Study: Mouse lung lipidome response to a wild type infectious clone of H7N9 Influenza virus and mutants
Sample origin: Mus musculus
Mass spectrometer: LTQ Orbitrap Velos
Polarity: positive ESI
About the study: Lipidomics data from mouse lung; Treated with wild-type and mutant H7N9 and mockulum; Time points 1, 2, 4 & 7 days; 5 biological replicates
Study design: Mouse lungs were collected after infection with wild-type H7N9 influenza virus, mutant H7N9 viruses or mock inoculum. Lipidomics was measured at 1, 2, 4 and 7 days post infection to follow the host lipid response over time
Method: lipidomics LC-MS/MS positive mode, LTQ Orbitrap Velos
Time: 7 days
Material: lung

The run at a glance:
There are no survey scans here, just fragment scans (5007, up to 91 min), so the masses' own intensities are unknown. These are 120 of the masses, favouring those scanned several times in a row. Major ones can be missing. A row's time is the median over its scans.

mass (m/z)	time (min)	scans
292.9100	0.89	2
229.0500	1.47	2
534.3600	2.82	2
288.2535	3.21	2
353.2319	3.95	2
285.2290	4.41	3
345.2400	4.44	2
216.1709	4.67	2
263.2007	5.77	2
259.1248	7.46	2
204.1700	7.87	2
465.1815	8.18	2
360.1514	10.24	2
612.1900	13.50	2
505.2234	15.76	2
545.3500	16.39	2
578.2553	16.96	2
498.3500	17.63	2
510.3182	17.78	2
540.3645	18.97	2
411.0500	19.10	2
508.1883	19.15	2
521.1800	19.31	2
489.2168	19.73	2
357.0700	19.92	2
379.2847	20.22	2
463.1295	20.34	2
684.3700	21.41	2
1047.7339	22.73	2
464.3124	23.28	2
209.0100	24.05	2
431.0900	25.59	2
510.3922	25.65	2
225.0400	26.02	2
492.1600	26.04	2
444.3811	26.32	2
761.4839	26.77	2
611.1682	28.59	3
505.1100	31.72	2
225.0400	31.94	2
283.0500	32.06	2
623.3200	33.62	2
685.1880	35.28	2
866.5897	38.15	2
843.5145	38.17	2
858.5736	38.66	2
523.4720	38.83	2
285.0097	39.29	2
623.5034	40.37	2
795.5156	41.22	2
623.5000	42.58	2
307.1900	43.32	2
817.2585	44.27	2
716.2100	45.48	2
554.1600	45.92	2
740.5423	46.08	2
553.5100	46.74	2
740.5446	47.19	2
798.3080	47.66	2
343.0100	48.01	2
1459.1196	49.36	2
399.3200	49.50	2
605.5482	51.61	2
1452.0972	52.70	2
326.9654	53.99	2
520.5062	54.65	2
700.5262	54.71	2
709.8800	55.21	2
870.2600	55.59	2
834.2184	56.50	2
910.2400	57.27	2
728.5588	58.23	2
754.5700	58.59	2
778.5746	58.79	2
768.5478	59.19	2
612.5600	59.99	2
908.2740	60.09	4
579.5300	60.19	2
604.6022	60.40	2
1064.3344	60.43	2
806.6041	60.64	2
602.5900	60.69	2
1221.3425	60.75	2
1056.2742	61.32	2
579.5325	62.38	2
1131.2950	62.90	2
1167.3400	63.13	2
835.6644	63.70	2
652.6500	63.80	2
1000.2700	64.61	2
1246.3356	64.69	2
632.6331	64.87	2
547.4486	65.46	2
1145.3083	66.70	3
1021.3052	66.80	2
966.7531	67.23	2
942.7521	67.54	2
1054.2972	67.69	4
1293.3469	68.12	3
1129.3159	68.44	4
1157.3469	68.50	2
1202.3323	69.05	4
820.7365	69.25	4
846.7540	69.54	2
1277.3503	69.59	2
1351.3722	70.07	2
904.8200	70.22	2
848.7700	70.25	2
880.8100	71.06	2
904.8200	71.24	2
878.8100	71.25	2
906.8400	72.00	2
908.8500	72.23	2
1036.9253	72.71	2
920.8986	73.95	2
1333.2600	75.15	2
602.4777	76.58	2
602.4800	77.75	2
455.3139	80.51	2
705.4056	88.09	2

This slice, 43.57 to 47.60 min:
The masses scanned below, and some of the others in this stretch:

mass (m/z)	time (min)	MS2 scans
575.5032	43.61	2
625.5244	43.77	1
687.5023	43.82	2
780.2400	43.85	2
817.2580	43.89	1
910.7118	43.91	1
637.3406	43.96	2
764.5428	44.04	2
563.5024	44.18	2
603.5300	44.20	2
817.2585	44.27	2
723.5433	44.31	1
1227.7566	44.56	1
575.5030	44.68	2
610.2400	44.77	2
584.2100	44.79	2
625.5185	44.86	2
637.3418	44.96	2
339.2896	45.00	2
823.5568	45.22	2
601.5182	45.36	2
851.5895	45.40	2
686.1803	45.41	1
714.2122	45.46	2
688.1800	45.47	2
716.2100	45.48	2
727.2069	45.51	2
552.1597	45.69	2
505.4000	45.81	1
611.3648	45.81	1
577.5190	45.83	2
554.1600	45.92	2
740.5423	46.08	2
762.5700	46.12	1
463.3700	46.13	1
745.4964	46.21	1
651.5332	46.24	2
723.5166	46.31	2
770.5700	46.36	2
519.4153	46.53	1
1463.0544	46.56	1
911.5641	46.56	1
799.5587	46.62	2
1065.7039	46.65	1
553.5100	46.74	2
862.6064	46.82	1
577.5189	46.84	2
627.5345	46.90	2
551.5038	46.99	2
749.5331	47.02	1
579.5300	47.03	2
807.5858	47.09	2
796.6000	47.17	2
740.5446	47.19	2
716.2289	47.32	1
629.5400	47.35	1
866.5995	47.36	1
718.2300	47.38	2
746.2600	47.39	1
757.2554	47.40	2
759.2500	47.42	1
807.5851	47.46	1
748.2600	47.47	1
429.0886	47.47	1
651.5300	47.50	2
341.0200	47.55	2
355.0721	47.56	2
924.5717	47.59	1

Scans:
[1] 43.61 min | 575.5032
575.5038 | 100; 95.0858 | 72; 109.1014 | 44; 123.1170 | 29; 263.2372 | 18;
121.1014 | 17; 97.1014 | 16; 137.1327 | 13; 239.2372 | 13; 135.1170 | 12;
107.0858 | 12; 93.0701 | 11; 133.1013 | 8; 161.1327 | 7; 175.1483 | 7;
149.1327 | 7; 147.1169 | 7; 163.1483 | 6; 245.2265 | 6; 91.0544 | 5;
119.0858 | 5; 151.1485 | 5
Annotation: Likely formula C37H68O5 ([M+H-H2O]+, ion C37H67O4+). Confidence 0.95. Class: Glycerolipids.
Assigned peaks:
- 91.0544: C7H7+
- 93.0701: C7H9+
- 95.0858: C7H11+
- 97.1014: C7H13+
- 107.0858: C8H11+
- 109.1014: C8H13+
- 119.0858: C9H11+
- 121.1014: C9H13+
- 123.1170: C9H15+
- 133.1013: C10H13+
- 135.1170: C10H15+
- 137.1327: C10H17+
- 147.1169: C11H15+
- 149.1327: C11H17+
- 151.1485: C11H19+
- 161.1327: C12H17+
- 163.1483: C12H19+
- 175.1483: C13H19+
- 239.2372: C16H31O+
- 245.2265: C18H29+
- 263.2372: C18H31O+
- 575.5038: C37H67O4+ precursor

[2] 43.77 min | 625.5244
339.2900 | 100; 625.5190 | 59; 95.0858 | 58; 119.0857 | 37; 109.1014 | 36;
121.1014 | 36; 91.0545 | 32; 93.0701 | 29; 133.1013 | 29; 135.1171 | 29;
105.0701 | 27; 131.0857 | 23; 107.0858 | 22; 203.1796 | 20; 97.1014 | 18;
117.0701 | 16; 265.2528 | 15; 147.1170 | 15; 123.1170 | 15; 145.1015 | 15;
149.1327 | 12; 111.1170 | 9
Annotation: By mass alone: 149.1327 C11H17+, 147.1170 C11H15+, 145.1015 C11H13+, 135.1171 C10H15+, 133.1013 C10H13+, 131.0857 C10H11+, 123.1170 C9H15+, 121.1014 C9H13+, 119.0857 C9H11+, 117.0701 C9H9+, 111.1170 C8H15+, 109.1014 C8H13+, 107.0858 C8H11+, 105.0701 C8H9+, 97.1014 C7H13+, 95.0858 C7H11+, 93.0701 C7H9+, 91.0545 C7H7+. Often a marker: 91.0545 (benzyl or tropylium); isomers are possible.

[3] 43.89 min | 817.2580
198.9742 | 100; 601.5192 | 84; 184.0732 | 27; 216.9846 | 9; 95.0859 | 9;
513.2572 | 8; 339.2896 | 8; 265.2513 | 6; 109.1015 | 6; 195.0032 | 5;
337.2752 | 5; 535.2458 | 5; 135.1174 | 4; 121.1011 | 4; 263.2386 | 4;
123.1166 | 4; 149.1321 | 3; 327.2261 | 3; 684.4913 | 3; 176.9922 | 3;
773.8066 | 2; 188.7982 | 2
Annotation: By mass alone: 109.1015 C8H13+, 95.0859 C7H11+.

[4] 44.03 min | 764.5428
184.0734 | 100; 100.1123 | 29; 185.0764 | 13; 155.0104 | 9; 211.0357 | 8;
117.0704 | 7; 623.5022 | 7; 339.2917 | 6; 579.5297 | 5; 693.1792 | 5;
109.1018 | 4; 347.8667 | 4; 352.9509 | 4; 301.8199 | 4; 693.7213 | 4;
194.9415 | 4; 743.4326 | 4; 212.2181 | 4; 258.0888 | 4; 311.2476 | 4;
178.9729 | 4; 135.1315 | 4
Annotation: Lipid PS 34:0 (C40H78NO10P, [M+H]+); chains and positions are not fixed. Confidence 0.91.
Assigned peaks:
- 100.1123: C6H14N+
- 109.1018: C8H13+
- 117.0704: C9H9+
- 155.0104: C3H8O5P+
- 184.0734: C5H15NO4P+
- 623.5022: C34H72O7P+

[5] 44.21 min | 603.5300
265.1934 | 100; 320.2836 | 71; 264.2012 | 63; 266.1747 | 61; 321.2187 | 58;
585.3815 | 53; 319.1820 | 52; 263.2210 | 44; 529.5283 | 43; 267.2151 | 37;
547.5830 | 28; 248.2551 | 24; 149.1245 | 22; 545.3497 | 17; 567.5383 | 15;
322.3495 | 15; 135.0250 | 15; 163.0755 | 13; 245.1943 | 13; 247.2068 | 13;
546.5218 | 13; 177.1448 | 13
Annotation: Precursor loses C2H2O3 to 529.5283.

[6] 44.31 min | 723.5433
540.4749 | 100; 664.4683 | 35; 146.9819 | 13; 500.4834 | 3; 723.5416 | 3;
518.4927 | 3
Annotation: Lipid SM 34:2;O2 (C39H77N2O6P, [M+Na]+); chains and positions are not fixed. Confidence 0.99.
Assigned peaks:
- 146.9819: C2H5NaO4P+
- 540.4749: C34H63NNaO2+
- 664.4683: C36H68NNaO6P+
- 723.5416: C39H77N2NaO6P+ precursor

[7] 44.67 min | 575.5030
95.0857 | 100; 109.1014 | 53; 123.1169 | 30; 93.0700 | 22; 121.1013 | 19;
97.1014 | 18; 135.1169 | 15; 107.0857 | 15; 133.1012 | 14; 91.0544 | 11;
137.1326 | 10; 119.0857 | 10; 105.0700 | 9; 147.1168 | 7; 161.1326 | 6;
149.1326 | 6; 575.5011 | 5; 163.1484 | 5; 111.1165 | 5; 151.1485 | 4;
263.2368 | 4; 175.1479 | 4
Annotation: Composition C37H67O4+; not identified further. Confidence 0.99. Class: Glycerolipids.
Assigned peaks:
- 91.0544: C7H7+
- 93.0700: C7H9+
- 95.0857: C7H11+
- 97.1014: C7H13+
- 105.0700: C8H9+
- 107.0857: C8H11+
- 109.1014: C8H13+
- 111.1165: C8H15+
- 119.0857: C9H11+
- 121.1013: C9H13+
- 123.1169: C9H15+
- 133.1012: C10H13+
- 135.1169: C10H15+
- 137.1326: C10H17+
- 147.1168: C11H15+
- 149.1326: C11H17+
- 151.1485: C11H19+
- 161.1326: C12H17+
- 163.1484: C12H19+
- 175.1479: C13H19+
- 263.2368: C18H31O+
- 575.5011: C37H67O4+ precursor

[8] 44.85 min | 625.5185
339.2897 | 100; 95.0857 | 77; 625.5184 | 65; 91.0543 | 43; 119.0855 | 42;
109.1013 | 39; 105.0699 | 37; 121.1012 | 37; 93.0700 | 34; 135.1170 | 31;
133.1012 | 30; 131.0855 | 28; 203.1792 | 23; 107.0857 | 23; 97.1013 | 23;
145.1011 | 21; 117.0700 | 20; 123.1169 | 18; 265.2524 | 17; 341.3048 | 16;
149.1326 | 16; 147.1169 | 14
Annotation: Likely formula C41H70O5 ([M+H-H2O]+, ion C41H69O4+). Confidence 0.98.
Assigned peaks:
- 91.0543: C7H7+
- 93.0700: C7H9+
- 95.0857: C7H11+
- 97.1013: C7H13+
- 105.0699: C8H9+
- 107.0857: C8H11+
- 109.1013: C8H13+
- 117.0700: C9H9+
- 119.0855: C9H11+
- 121.1012: C9H13+
- 123.1169: C9H15+
- 131.0855: C10H11+
- 133.1012: C10H13+
- 135.1170: C10H15+
- 145.1011: C11H13+
- 147.1169: C11H15+
- 149.1326: C11H17+
- 203.1792: C15H23+
- 265.2524: C18H33O+
- 339.2897: C21H39O3+
- 341.3048: C21H41O3+
- 625.5184: C41H69O4+ precursor

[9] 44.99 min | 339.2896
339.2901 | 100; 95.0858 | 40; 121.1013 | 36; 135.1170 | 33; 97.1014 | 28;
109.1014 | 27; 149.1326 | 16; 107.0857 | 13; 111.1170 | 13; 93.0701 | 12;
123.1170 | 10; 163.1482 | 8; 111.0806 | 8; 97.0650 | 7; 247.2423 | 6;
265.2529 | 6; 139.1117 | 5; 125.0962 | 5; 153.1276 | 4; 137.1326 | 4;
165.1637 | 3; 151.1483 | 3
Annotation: Composition C21H39O3+; not identified further. Confidence 1.00.
Assigned peaks:
- 93.0701: C7H9+
- 95.0858: C7H11+
- 97.0650: C6H9O+
- 97.1014: C7H13+
- 107.0857: C8H11+
- 109.1014: C8H13+
- 111.0806: C7H11O+
- 111.1170: C8H15+
- 121.1013: C9H13+
- 123.1170: C9H15+
- 125.0962: C8H13O+
- 135.1170: C10H15+
- 137.1326: C10H17+
- 139.1117: C9H15O+
- 149.1326: C11H17+
- 151.1483: C11H19+
- 153.1276: C10H17O+
- 163.1482: C12H19+
- 165.1637: C12H21+
- 247.2423: C18H31+
- 265.2529: C18H33O+
- 339.2901: C21H39O3+ precursor

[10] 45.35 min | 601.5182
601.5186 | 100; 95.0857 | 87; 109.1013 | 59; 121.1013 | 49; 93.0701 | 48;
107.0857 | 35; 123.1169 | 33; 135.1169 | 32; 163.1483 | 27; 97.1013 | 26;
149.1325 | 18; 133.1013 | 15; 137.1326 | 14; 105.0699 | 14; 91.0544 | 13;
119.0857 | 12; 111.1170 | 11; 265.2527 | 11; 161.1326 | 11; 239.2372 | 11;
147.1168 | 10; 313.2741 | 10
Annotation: Likely formula C39H70O5 ([M+H-H2O]+, ion C39H69O4+). Confidence 0.96. Class: Glycerolipids.
Assigned peaks:
- 91.0544: C7H7+
- 93.0701: C7H9+
- 95.0857: C7H11+
- 97.1013: C7H13+
- 105.0699: C8H9+
- 107.0857: C8H11+
- 109.1013: C8H13+
- 111.1170: C8H15+
- 119.0857: C9H11+
- 121.1013: C9H13+
- 123.1169: C9H15+
- 133.1013: C10H13+
- 135.1169: C10H15+
- 137.1326: C10H17+
- 147.1168: C11H15+
- 149.1325: C11H17+
- 161.1326: C12H17+
- 163.1483: C12H19+
- 239.2372: C16H31O+
- 265.2527: C18H33O+
- 313.2741: C19H37O3+
- 601.5186: C39H69O4+ precursor

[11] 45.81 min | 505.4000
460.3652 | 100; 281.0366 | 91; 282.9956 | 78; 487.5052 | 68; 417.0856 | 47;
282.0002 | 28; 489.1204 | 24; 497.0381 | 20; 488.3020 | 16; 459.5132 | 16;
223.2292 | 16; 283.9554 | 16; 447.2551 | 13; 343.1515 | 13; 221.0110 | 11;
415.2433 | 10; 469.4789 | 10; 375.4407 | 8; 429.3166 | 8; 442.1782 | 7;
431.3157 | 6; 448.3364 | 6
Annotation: Ion formula probably C30H53N2O4+. Some main peaks are unassigned, so the spectrum may be mixed.

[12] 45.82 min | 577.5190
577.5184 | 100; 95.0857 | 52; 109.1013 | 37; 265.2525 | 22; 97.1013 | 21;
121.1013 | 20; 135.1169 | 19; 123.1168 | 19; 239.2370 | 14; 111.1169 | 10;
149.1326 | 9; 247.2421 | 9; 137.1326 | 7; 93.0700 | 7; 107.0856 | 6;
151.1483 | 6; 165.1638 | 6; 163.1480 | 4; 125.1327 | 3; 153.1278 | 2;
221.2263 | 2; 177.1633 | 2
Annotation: Composition C37H69O4+; not identified further. Confidence 1.00. Class: Glycerolipids.
Assigned peaks:
- 93.0700: C7H9+
- 95.0857: C7H11+
- 97.1013: C7H13+
- 107.0856: C8H11+
- 109.1013: C8H13+
- 111.1169: C8H15+
- 121.1013: C9H13+
- 123.1168: C9H15+
- 125.1327: C9H17+
- 135.1169: C10H15+
- 137.1326: C10H17+
- 149.1326: C11H17+
- 151.1483: C11H19+
- 153.1278: C10H17O+
- 163.1480: C12H19+
- 165.1638: C12H21+
- 221.2263: C16H29+
- 239.2370: C16H31O+
- 247.2421: C18H31+
- 265.2525: C18H33O+
- 577.5184: C37H69O4+ precursor

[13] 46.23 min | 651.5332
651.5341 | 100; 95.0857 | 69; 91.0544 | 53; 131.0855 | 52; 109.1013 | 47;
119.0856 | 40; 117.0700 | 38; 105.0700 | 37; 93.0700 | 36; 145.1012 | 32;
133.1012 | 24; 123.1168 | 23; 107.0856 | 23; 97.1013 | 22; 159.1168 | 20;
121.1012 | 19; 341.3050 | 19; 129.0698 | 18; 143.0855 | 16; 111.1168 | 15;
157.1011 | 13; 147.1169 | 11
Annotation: Likely formula C43H72O5 ([M+H-H2O]+, ion C43H71O4+). Confidence 0.95. Class: Glycerolipids.
Assigned peaks:
- 91.0544: C7H7+
- 93.0700: C7H9+
- 95.0857: C7H11+
- 97.1013: C7H13+
- 105.0700: C8H9+
- 107.0856: C8H11+
- 109.1013: C8H13+
- 111.1168: C8H15+
- 117.0700: C9H9+
- 119.0856: C9H11+
- 121.1012: C9H13+
- 123.1168: C9H15+
- 129.0698: C10H9+
- 131.0855: C10H11+
- 133.1012: C10H13+
- 143.0855: C11H11+
- 145.1012: C11H13+
- 147.1169: C11H15+
- 157.1011: C12H13+
- 159.1168: C12H15+
- 341.3050: C21H41O3+
- 651.5341: C43H71O4+ precursor

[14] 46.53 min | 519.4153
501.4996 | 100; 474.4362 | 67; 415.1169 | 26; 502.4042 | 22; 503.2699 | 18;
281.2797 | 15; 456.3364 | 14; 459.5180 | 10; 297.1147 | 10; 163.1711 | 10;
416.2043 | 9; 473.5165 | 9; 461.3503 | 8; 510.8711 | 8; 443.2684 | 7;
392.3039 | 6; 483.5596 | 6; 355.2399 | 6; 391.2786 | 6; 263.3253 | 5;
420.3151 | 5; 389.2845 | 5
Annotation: Ion formula probably C31H55N2O4+. Another ion of the same compound would help confirm this. Some main peaks are unassigned, so the spectrum may be mixed.

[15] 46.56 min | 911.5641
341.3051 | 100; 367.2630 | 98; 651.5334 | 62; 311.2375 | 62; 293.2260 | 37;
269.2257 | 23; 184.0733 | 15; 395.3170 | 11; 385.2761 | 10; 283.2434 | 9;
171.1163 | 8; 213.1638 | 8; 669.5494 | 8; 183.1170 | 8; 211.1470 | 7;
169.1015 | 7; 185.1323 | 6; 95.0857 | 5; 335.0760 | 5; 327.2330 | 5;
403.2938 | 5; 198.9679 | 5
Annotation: Likely formula C49H83O13P ([M+H]+, ion C49H84O13P+). Confidence 0.92. Class: Glycerophospholipids.
Assigned peaks:
- 95.0857: C7H11+
- 169.1015: C13H13+
- 171.1163: C13H15+
- 183.1170: C14H15+
- 185.1323: C14H17+
- 211.1470: C9H24O3P+
- 213.1638: C16H21+
- 269.2257: C20H29+
- 283.2434: C21H31+
- 293.2260: C22H29+
- 311.2375: C22H31O+
- 327.2330: C22H31O2+
- 335.0760: C16H15O8+
- 341.3051: C21H41O3+
- 385.2761: C25H37O3+
- 395.3170: C24H43O4+

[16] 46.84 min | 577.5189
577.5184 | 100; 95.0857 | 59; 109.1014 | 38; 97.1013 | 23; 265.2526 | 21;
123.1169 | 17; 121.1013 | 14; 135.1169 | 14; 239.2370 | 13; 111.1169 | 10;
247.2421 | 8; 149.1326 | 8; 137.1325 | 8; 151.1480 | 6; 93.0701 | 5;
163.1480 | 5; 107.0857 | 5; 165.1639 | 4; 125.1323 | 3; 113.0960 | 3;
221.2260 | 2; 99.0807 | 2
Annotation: Composition C37H69O4+; not identified further. Confidence 1.00. Class: Glycerolipids.
Assigned peaks:
- 93.0701: C7H9+
- 95.0857: C7H11+
- 97.1013: C7H13+
- 107.0857: C8H11+
- 109.1014: C8H13+
- 111.1169: C8H15+
- 113.0960: C7H13O+
- 121.1013: C9H13+
- 123.1169: C9H15+
- 125.1323: C9H17+
- 135.1169: C10H15+
- 137.1325: C10H17+
- 149.1326: C11H17+
- 151.1480: C11H19+
- 163.1480: C12H19+
- 165.1639: C12H21+
- 239.2370: C16H31O+
- 247.2421: C18H31+
- 265.2526: C18H33O+
- 577.5184: C37H69O4+ precursor

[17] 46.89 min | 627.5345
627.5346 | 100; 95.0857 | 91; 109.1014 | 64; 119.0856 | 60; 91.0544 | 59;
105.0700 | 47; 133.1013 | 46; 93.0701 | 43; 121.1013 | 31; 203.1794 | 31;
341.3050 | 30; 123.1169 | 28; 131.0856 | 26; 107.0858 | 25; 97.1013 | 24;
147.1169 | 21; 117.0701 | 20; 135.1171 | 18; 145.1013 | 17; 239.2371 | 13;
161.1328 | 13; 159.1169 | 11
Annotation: Likely formula C41H72O5 ([M+H-H2O]+, ion C41H71O4+). Confidence 0.96.
Assigned peaks:
- 91.0544: C7H7+
- 93.0701: C7H9+
- 95.0857: C7H11+
- 97.1013: C7H13+
- 105.0700: C8H9+
- 107.0858: C8H11+
- 109.1014: C8H13+
- 117.0701: C9H9+
- 119.0856: C9H11+
- 121.1013: C9H13+
- 123.1169: C9H15+
- 131.0856: C10H11+
- 133.1013: C10H13+
- 135.1171: C10H15+
- 145.1013: C11H13+
- 147.1169: C11H15+
- 159.1169: C12H15+
- 161.1328: C12H17+
- 203.1794: C15H23+
- 239.2371: C16H31O+
- 341.3050: C21H41O3+
- 627.5346: C41H71O4+ precursor

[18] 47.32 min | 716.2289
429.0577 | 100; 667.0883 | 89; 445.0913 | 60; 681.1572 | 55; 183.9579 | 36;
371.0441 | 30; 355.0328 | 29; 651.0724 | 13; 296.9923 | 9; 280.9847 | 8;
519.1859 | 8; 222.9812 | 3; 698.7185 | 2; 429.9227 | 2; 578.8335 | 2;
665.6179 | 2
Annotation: Likely siloxane background ion. This scan alone may not settle the call. Confidence 0.93.

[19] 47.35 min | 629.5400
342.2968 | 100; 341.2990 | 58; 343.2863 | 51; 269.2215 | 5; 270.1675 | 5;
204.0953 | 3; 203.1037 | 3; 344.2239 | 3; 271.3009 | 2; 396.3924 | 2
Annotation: Ion formula probably C41H71O4+. The selected precursor is its M+2 isotope peak.

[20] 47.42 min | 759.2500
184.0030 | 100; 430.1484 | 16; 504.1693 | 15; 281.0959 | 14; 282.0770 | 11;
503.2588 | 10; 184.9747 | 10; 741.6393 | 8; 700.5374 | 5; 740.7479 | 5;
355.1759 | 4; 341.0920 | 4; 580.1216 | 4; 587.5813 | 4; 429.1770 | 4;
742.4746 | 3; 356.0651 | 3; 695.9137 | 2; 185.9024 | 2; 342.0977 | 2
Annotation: Tentative formulas, best first: C38H47O12S2+, score 0.42.

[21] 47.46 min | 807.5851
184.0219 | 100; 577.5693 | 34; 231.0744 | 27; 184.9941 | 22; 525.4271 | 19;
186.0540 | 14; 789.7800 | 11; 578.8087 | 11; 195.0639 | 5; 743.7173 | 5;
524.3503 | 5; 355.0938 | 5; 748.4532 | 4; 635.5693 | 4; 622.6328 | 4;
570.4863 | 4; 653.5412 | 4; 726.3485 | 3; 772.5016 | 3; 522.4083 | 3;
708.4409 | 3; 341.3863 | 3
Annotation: Ion formula probably C42H84N2O10P+. This scan alone may not settle the call.

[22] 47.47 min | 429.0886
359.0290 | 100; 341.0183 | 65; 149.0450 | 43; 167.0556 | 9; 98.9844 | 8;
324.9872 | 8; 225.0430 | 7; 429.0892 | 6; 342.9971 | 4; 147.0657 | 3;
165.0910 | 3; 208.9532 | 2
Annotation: Likely siloxane background ion. Confidence 0.95.

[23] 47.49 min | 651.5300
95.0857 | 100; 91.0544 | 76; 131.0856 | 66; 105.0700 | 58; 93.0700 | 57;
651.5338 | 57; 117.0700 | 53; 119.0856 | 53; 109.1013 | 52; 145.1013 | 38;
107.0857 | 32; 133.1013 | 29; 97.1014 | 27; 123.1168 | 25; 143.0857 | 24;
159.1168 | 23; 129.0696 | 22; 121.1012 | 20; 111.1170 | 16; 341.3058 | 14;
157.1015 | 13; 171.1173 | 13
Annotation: Likely formula C43H72O5 ([M+H-H2O]+, ion C43H71O4+). Confidence 0.95. Class: Glycerolipids.
Assigned peaks:
- 91.0544: C7H7+
- 93.0700: C7H9+
- 95.0857: C7H11+
- 97.1014: C7H13+
- 105.0700: C8H9+
- 107.0857: C8H11+
- 109.1013: C8H13+
- 111.1170: C8H15+
- 117.0700: C9H9+
- 119.0856: C9H11+
- 121.1012: C9H13+
- 123.1168: C9H15+
- 129.0696: C10H9+
- 131.0856: C10H11+
- 133.1013: C10H13+
- 143.0857: C11H11+
- 145.1013: C11H13+
- 157.1015: C12H13+
- 159.1168: C12H15+
- 171.1173: C13H15+
- 341.3058: C21H41O3+
- 651.5338: C43H71O4+ precursor

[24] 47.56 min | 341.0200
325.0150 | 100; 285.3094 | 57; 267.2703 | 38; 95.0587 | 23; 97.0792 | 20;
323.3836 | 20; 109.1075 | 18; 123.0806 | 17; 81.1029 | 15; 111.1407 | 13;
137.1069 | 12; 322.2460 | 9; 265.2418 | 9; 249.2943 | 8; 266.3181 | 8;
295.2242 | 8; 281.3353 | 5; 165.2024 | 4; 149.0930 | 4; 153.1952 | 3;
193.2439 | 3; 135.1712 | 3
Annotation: By mass alone: 137.1069 C8H13N2+, 123.0806 C8H11O+.

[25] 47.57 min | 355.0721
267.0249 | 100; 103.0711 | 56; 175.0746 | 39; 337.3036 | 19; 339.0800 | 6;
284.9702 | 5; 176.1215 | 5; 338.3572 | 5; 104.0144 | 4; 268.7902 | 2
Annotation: Likely siloxane background ion. This scan alone may not settle the call. Confidence 0.93.

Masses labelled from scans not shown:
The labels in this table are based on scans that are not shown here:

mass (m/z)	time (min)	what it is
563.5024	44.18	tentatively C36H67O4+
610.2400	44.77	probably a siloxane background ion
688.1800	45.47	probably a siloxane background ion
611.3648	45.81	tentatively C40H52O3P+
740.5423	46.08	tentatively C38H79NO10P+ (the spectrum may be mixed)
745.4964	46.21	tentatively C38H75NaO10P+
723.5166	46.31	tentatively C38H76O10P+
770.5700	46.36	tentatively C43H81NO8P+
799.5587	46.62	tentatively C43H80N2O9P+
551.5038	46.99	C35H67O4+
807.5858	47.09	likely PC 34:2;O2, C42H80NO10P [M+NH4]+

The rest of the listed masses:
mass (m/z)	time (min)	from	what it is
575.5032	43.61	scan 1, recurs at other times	probably C37H68O5 [M+H-H2O]+ (perhaps background, or a peak's tail)
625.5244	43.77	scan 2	not assigned
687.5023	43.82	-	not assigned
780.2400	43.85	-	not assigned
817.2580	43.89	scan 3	not assigned
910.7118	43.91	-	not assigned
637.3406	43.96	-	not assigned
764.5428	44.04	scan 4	PS 34:0, C40H78NO10P [M+H]+
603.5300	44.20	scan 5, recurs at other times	not assigned (perhaps background, or a peak's tail)
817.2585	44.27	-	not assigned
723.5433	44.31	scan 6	SM 34:2;O2, C39H77N2O6P [M+Na]+
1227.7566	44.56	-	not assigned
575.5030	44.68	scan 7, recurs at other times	C37H67O4+ (perhaps background, or a peak's tail)
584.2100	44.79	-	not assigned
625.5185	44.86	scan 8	probably C41H70O5 [M+H-H2O]+
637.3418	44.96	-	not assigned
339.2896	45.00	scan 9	C21H39O3+
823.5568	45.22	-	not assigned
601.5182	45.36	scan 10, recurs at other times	probably C39H70O5 [M+H-H2O]+ (perhaps background, or a peak's tail)
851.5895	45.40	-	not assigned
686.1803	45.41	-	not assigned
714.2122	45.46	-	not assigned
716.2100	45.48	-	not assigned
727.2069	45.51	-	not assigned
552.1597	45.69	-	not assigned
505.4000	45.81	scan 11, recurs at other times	tentatively C30H53N2O4+ (the spectrum may be mixed) (perhaps background, or a peak's tail)
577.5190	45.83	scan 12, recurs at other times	C37H69O4+ (perhaps background, or a peak's tail)
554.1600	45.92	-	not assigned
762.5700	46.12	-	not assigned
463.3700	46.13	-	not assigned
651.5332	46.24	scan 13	probably C43H72O5 [M+H-H2O]+
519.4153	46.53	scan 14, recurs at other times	tentatively C31H55N2O4+ (the spectrum may be mixed) (perhaps background, or a peak's tail)
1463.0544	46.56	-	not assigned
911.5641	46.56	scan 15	probably C49H83O13P [M+H]+
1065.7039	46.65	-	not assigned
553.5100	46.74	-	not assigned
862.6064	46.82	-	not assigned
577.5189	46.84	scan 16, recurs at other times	C37H69O4+ (perhaps background, or a peak's tail)
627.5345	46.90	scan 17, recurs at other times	probably C41H72O5 [M+H-H2O]+ (perhaps background, or a peak's tail)
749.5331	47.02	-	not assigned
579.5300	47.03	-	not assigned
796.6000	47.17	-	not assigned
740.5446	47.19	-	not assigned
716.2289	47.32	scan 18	probably a siloxane background ion
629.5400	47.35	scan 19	perhaps an isotope peak of C41H71O4+
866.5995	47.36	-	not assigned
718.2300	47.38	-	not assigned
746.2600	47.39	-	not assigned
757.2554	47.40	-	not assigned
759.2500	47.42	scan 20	not assigned
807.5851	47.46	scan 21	tentatively C42H84N2O10P+
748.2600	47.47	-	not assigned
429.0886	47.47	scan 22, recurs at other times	probably a siloxane background ion (perhaps background, or a peak's tail)
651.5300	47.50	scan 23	probably C43H72O5 [M+H-H2O]+
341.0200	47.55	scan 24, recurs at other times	not assigned (perhaps background, or a peak's tail)
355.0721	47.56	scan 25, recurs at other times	probably a siloxane background ion (perhaps background, or a peak's tail)
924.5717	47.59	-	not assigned